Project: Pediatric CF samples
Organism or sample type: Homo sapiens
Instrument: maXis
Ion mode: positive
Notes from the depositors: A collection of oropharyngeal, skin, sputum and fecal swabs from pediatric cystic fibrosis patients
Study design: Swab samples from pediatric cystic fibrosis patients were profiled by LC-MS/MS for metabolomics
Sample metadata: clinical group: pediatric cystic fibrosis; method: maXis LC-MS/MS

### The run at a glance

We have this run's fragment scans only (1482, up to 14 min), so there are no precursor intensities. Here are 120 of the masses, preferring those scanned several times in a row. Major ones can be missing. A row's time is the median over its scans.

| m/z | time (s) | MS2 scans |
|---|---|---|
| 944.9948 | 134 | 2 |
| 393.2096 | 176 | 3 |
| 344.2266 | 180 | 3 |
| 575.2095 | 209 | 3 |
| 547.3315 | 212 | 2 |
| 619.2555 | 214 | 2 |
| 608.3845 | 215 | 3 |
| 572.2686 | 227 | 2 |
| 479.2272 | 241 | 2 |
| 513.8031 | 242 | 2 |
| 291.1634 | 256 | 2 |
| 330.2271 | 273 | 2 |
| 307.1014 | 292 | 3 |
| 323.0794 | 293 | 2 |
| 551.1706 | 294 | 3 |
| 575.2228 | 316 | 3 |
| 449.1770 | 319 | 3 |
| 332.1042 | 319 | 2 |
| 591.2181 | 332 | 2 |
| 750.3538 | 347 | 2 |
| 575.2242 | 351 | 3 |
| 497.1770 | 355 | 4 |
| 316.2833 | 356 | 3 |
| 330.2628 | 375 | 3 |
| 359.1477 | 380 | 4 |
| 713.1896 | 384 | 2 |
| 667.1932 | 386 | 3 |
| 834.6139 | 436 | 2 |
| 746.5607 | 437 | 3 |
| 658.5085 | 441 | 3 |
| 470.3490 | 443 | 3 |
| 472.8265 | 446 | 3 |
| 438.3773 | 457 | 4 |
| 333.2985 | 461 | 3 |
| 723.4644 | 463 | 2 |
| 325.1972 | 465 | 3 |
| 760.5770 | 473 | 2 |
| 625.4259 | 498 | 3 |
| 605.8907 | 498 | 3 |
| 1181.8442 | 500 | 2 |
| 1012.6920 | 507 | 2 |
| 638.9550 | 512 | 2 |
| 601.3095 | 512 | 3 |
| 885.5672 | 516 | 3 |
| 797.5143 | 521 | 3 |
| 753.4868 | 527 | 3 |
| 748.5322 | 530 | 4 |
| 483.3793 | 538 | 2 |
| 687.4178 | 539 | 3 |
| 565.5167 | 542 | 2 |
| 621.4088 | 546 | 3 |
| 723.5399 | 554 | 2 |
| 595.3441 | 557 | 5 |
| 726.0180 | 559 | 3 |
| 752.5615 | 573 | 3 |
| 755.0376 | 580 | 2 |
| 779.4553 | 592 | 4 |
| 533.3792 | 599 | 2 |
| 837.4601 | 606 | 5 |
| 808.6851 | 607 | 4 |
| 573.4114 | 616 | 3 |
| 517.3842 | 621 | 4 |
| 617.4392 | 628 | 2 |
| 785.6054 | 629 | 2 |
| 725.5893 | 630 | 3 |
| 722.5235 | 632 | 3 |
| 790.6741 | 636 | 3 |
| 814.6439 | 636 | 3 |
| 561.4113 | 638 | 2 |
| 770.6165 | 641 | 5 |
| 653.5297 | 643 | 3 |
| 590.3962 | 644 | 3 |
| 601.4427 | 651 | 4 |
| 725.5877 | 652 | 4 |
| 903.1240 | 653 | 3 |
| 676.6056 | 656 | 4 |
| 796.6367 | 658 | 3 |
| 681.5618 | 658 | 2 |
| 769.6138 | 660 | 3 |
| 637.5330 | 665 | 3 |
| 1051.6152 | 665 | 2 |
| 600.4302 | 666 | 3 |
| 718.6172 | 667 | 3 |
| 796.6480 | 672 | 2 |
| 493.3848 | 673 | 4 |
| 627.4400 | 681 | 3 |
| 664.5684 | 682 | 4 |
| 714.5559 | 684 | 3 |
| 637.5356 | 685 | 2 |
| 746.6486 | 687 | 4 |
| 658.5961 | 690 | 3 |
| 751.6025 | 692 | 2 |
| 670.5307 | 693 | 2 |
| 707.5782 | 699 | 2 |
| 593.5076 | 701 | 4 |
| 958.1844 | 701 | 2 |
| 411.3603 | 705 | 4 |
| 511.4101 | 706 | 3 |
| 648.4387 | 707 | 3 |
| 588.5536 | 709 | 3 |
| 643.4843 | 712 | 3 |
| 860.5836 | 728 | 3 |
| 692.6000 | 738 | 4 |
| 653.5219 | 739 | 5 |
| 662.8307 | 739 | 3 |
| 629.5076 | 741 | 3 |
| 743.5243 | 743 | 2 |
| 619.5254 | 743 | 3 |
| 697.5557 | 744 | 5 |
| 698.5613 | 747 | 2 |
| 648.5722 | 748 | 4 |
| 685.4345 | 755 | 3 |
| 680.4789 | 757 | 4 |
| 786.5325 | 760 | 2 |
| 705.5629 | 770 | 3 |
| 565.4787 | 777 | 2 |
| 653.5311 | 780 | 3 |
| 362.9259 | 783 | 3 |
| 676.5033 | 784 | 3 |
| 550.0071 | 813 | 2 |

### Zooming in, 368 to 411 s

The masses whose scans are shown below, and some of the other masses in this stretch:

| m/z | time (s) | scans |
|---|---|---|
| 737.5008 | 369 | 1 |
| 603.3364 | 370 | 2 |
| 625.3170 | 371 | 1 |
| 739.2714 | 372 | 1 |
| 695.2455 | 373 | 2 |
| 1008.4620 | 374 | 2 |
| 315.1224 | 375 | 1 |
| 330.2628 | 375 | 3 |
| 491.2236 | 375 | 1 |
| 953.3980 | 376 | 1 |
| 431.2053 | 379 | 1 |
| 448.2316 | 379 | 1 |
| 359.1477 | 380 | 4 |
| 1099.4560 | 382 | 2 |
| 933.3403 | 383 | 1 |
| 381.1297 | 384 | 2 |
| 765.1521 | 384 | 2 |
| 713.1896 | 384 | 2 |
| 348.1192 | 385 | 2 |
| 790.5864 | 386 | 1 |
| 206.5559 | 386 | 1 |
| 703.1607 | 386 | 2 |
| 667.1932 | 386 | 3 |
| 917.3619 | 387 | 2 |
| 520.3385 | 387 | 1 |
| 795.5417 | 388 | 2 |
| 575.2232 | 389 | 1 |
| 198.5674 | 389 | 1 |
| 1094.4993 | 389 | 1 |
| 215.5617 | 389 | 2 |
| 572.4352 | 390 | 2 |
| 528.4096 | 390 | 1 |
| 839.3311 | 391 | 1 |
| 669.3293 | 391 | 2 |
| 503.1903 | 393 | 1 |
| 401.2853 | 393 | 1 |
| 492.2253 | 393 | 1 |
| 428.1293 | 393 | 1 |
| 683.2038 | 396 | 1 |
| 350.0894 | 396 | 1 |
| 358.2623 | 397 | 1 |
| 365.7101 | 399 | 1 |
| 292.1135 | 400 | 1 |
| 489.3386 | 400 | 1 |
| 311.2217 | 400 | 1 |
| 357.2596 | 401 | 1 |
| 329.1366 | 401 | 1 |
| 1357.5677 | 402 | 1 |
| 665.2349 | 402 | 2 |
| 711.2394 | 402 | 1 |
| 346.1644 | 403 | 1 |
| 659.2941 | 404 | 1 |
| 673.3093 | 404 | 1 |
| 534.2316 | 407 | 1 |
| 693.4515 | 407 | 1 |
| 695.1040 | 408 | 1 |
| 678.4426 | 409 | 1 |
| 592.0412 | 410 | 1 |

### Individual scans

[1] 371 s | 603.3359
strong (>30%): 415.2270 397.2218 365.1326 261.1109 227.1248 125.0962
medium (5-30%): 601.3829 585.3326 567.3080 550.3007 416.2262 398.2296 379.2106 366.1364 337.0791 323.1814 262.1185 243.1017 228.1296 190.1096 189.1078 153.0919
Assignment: Best ion formula, uncertain: C30H51O12+. This scan alone may not settle the call. Some main peaks are unassigned, so the spectrum may be mixed.

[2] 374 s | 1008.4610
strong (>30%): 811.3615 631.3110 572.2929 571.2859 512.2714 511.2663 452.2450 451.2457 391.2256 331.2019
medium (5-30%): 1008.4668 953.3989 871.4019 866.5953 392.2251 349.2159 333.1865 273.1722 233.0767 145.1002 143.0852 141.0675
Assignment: Best ion formula, uncertain: C46H74NO23+. Another ion of the same compound would help confirm this.
Assigned peaks: 1008.4668 precursor | 871.4019 C38H65NO21+• | 631.3110 C34H47O11+ | 571.2859 C32H43O9+ | 511.2663 C30H39O7+ | 451.2457 C28H35O5+ | 392.2251 C18H34NO8+ | 391.2256 C26H31O3+ | 349.2159 C24H29O2+ | 273.1722 C17H23NO2+• | 145.1002 C11H13+ | 143.0852 C11H11+

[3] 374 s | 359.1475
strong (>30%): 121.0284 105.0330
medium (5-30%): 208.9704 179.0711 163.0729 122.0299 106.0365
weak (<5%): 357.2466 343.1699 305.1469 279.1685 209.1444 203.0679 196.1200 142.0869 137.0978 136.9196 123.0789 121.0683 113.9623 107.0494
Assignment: C20H23O6+; most likely C20H22O6 as [M+H]+. No structure assigned. This scan alone may not settle the call.
Assigned peaks: 121.0284 C7H5O2+ | 107.0494 C7H7O+ | 105.0330 C7H5O+

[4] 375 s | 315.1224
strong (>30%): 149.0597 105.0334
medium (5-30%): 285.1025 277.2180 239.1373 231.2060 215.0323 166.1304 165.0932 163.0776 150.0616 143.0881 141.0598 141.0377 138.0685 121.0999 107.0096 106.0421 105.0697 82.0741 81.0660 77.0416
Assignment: [M+H]+ of C18H18O5; probably Diethylene glycol dibenzoate, O=C(OCCOCCOC(=O)c1ccccc1)c1ccccc1 or a near isomer. Likely class: Benzene and substituted derivatives.
Assigned peaks: 215.0323 C12H7O4+ | 149.0597 C9H9O2+ | 121.0999 C9H13+ | 105.0697 C8H9+ | 105.0334 C7H5O+
Chance of each structure for C18H18O5 [M+H]+: Diethylene glycol dibenzoate, O=C(OCCOCCOC(=O)c1ccccc1)c1ccccc1 0.43 | 2-[2-(2-benzoyloxyethoxy)ethyl]benzoic acid, O=C(OCCOCCc1ccccc1C(=O)O)c1ccccc1 0.04 | other 0.53

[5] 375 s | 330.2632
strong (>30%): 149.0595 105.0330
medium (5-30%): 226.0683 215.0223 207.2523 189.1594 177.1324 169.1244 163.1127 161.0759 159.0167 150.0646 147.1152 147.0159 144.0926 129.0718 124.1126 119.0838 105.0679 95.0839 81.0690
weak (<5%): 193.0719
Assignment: Best ion formula, uncertain: C18H36NO4+.
Assigned peaks: 149.0595 C9H9O2+ | 105.0330 C7H5O+ | 81.0690 C6H9+

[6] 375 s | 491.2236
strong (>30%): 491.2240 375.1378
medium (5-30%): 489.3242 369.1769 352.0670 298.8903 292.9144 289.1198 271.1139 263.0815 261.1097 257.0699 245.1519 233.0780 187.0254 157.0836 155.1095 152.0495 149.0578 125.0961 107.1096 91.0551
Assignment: Fragments with one fitting formula: 125.0961 C8H13O+.

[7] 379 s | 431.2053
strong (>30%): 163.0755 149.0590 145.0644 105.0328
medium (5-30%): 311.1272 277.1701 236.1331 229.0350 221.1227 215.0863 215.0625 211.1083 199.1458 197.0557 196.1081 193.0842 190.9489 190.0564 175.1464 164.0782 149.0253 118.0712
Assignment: Best ion formula, uncertain: C24H31O7+.
Assigned peaks: 311.1272 C19H19O4+ | 163.0755 C10H11O2+ | 149.0590 C9H9O2+ | 145.0644 C10H9O+ | 105.0328 C7H5O+

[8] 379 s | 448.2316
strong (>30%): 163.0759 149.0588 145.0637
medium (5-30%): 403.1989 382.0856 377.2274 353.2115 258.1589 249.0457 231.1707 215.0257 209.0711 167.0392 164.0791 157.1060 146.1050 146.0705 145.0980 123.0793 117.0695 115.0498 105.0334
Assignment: Fragments with one fitting formula: 146.0705 C8H8N3+, 117.0695 C9H9+, 115.0498 C4H7N2O2+.

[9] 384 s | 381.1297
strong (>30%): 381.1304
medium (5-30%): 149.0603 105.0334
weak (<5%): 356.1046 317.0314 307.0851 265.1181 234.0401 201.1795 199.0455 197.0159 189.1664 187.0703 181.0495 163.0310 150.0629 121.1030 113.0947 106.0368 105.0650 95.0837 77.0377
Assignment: Comes out with scan 3, and together they fit one molecule, C20H22O6, as [M+H]+ there and [M+Na]+ here. The ion is then C20H22NaO6+.

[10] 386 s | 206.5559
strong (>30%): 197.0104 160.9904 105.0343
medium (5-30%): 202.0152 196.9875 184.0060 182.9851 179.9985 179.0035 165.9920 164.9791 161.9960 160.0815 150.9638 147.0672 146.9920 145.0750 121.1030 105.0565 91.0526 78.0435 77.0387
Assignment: No confident match or formula.

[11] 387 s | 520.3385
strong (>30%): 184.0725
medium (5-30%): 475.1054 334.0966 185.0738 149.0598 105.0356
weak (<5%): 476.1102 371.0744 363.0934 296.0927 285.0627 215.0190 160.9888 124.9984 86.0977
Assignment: C26H51NO7P+; most likely C26H50NO7P as [M+H]+. No structure assigned. Likely class: Glycerophospholipids. This scan alone may not settle the call.
Assigned peaks: 184.0725 C5H15NO4P+ | 149.0598 C9H9O2+

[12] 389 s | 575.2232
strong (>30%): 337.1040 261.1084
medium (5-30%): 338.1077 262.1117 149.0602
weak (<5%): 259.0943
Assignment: Best ion formula, uncertain: C31H36NaO9+.
Assigned peaks: 337.1040 C18H18NaO5+ | 261.1084 C13H18NaO4+ | 149.0602 C9H9O2+

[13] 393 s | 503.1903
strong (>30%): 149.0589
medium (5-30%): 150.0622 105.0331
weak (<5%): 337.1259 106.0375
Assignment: C26H31O10+; most likely C26H30O10 as [M+H]+. No structure assigned.
Assigned peaks: 149.0589 C9H9O2+ | 105.0331 C7H5O+
Chance of each structure for C26H30O10 [M+H]+: O=C(CCC(=O)OCCOCCOC(=O)c1ccccc1)OCCOCCOC(=O)c1ccccc1 (in silico) 0.22 | other 0.78

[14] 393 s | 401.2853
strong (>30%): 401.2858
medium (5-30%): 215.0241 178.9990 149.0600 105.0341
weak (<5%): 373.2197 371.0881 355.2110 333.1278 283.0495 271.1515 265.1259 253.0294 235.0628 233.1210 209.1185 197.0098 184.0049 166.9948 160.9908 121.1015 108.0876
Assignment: Fragments with one fitting formula: 121.1015 C9H13+.

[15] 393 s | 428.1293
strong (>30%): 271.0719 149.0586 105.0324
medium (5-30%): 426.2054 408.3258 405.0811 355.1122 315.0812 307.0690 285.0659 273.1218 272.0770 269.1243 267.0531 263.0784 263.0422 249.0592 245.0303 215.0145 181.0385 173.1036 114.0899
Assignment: Tentative formulas, best first: C17H22N3O10+, score 0.33.

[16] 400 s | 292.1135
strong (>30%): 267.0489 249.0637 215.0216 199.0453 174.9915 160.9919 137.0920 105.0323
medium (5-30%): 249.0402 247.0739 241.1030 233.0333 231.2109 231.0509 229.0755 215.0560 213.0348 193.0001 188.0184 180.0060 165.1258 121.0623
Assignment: No annotation.

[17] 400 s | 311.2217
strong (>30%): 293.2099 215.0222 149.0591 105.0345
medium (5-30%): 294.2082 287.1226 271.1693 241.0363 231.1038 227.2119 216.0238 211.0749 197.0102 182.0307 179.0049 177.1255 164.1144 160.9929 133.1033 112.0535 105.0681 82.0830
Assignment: Best ion formula, uncertain: C18H31O4+. This scan alone may not settle the call.

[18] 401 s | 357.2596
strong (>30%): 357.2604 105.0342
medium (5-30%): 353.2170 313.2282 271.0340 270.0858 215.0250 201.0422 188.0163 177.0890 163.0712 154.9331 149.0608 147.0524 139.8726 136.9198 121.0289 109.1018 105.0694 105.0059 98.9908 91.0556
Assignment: Fragments with one fitting formula: 105.0694 C8H9+.

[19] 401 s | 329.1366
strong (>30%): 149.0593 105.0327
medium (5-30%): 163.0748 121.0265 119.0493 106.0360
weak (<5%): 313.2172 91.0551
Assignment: Tentatively 2-(2-benzoyloxyethoxy)ethyl 4-methylbenzoate, Cc1ccc(C(=O)OCCOCCOC(=O)c2ccccc2)cc1 (C19H20O5, [M+H]+). Likely class: Benzene and substituted derivatives.
Assigned peaks: 163.0748 C10H11O2+ | 149.0593 C9H9O2+ | 119.0493 C8H7O+ | 105.0327 C7H5O+
Chance of each structure for C19H20O5 [M+H]+: 2-(2-benzoyloxyethoxy)ethyl 4-methylbenzoate, Cc1ccc(C(=O)OCCOCCOC(=O)c2ccccc2)cc1 0.57 | other 0.43

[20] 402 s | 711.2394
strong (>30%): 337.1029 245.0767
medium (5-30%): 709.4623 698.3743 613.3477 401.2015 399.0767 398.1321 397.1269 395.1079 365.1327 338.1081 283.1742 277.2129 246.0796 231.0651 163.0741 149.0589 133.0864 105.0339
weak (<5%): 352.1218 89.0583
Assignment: Best ion formula, uncertain: C38H40NaO12+. This scan alone may not settle the call.
Assigned peaks: 397.1269 C22H21O7+ | 395.1079 C20H20NaO7+ | 365.1327 C29H17+ | 337.1029 C18H18NaO5+ | 283.1742 C12H27O7+ | 245.0767 C12H14NaO4+ | 231.0651 C13H11O4+ | 163.0741 C10H11O2+ | 149.0589 C9H9O2+ | 133.0864 C6H13O3+ | 105.0339 C7H5O+

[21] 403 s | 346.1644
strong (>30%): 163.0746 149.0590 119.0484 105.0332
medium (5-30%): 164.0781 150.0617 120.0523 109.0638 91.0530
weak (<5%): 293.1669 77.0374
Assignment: Comes out with scan 19, and together they fit one molecule, C19H20O5, as [M+H]+ there and [M+NH4]+ here. So this ion is probably C19H24NO5+.
Assigned peaks: 163.0746 C10H11O2+ | 149.0590 C9H9O2+ | 119.0484 C8H7O+ | 109.0638 C7H9O+ | 105.0332 C7H5O+ | 91.0530 C7H7+ | 77.0374 C6H5+
Chance of each structure for C19H20O5 [M+NH4]+: 2-(2-benzoyloxyethoxy)ethyl 4-methylbenzoate, Cc1ccc(C(=O)OCCOCCOC(=O)c2ccccc2)cc1 0.39 | Cc1cccc(C(=O)OCCOCCOC(=O)c2ccccc2)c1 (in silico) 0.04 | other 0.57

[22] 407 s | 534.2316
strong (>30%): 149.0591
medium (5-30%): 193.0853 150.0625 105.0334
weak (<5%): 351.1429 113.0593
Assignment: C27H36NO10+; most likely C27H32O10 as [M+NH4]+. No structure assigned. Likely class: Benzene and substituted derivatives.
Assigned peaks: 351.1429 C18H23O7+ | 193.0853 C11H13O3+ | 149.0591 C9H9O2+ | 105.0334 C7H5O+
Chance of each structure for C27H32O10 [M+NH4]+: O=C(CCCC(=O)OCCOCCOC(=O)c1ccccc1)OCCOCCOC(=O)c1ccccc1 (in silico) 0.20 | other 0.80

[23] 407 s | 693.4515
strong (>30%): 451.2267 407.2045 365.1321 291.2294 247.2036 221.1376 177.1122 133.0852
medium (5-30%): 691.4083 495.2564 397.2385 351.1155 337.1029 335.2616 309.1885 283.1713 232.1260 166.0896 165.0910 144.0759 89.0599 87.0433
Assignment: Fragments with one fitting formula: 144.0759 C5H10N3O2+, 89.0599 C4H9O2+, 87.0433 C4H7O2+. Often a marker: 89.0599 (polyethylene glycol unit); isomers are possible.

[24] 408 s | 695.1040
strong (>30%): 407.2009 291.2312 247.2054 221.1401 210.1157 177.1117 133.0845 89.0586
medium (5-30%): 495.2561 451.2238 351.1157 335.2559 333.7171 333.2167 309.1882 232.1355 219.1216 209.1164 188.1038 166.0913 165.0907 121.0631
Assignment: Fragments with one fitting formula: 89.0586 C4H9O2+. Often a marker: 89.0586 (polyethylene glycol unit); isomers are possible.

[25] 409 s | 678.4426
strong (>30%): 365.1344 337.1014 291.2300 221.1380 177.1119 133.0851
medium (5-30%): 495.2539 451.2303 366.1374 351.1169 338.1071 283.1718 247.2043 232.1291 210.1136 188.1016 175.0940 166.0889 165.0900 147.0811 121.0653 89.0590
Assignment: Best ion formula, uncertain: C34H64NO12+. The call may need more than this one scan.

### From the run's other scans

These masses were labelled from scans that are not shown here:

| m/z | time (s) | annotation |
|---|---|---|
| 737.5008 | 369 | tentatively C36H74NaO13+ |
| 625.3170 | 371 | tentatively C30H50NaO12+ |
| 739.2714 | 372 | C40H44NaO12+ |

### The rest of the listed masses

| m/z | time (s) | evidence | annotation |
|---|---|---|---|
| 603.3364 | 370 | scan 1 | tentatively C30H51O12+ (the spectrum may be mixed) |
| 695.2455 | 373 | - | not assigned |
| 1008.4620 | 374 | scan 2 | tentatively C46H74NO23+ |
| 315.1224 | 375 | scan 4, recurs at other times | likely Diethylene glycol dibenzoate or an isomer, C18H18O5 [M+H]+, usually a lab contaminant (perhaps background, or a peak's tail) |
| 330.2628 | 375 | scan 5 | tentatively C18H36NO4+ |
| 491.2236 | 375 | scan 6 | not assigned |
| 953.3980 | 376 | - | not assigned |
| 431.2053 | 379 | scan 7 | tentatively C24H31O7+ |
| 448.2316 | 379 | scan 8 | not assigned |
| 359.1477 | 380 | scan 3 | probably C20H22O6 [M+H]+ |
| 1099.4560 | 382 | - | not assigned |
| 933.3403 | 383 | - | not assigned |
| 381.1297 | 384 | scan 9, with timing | probably [M+Na]+ of the molecule that gives 359.1477 (C20H22O6) |
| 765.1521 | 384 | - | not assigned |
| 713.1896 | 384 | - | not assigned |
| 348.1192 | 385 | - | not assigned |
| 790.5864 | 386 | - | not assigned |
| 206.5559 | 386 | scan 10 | not assigned |
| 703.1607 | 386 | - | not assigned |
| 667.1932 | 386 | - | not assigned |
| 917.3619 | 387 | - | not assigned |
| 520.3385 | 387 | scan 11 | probably C26H50NO7P [M+H]+ |
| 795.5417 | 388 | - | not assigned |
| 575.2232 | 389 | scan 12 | tentatively C31H36NaO9+ |
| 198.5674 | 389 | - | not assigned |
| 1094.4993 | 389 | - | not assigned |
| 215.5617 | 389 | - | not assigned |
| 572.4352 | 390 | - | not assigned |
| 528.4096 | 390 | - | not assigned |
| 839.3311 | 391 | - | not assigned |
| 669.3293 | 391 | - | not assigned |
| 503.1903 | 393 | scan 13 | probably C26H30O10 [M+H]+ |
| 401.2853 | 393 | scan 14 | not assigned |
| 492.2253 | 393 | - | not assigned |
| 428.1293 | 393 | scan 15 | not assigned |
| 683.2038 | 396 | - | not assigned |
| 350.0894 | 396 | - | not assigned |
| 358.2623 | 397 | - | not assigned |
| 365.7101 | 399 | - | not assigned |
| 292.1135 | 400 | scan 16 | not assigned |
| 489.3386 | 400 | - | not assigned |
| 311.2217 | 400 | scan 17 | tentatively C18H31O4+ |
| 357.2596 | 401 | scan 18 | not assigned |
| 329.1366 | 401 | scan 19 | tentatively 2-(2-benzoyloxyethoxy)ethyl 4-methylbenzoate, C19H20O5 [M+H]+, usually a lab contaminant |
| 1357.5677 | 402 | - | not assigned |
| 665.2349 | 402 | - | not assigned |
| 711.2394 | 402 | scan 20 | tentatively C38H40NaO12+ |
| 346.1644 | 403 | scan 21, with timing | probably [M+NH4]+ of the molecule that gives 329.1366 (tentatively 2-(2-benzoyloxyethoxy)ethyl 4-methylbenzoate), usually a lab contaminant |
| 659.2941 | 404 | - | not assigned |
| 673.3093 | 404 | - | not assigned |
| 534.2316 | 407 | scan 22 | probably C27H32O10 [M+NH4]+ |
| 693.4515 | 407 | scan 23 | not assigned |
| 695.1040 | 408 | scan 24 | not assigned |
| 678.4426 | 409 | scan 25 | tentatively C34H64NO12+ |
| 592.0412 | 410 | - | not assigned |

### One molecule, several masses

- At 380 s, 2 masses probably come from one molecule, C20H22O6: 359.1477 [M+H]+ and 381.1297 [M+Na]+.
- At 401 s, 2 masses probably come from one molecule, tentatively 2-(2-benzoyloxyethoxy)ethyl 4-methylbenzoate (C19H20O5), usually a lab contaminant: 329.1366 [M+H]+ and 346.1644 [M+NH4]+.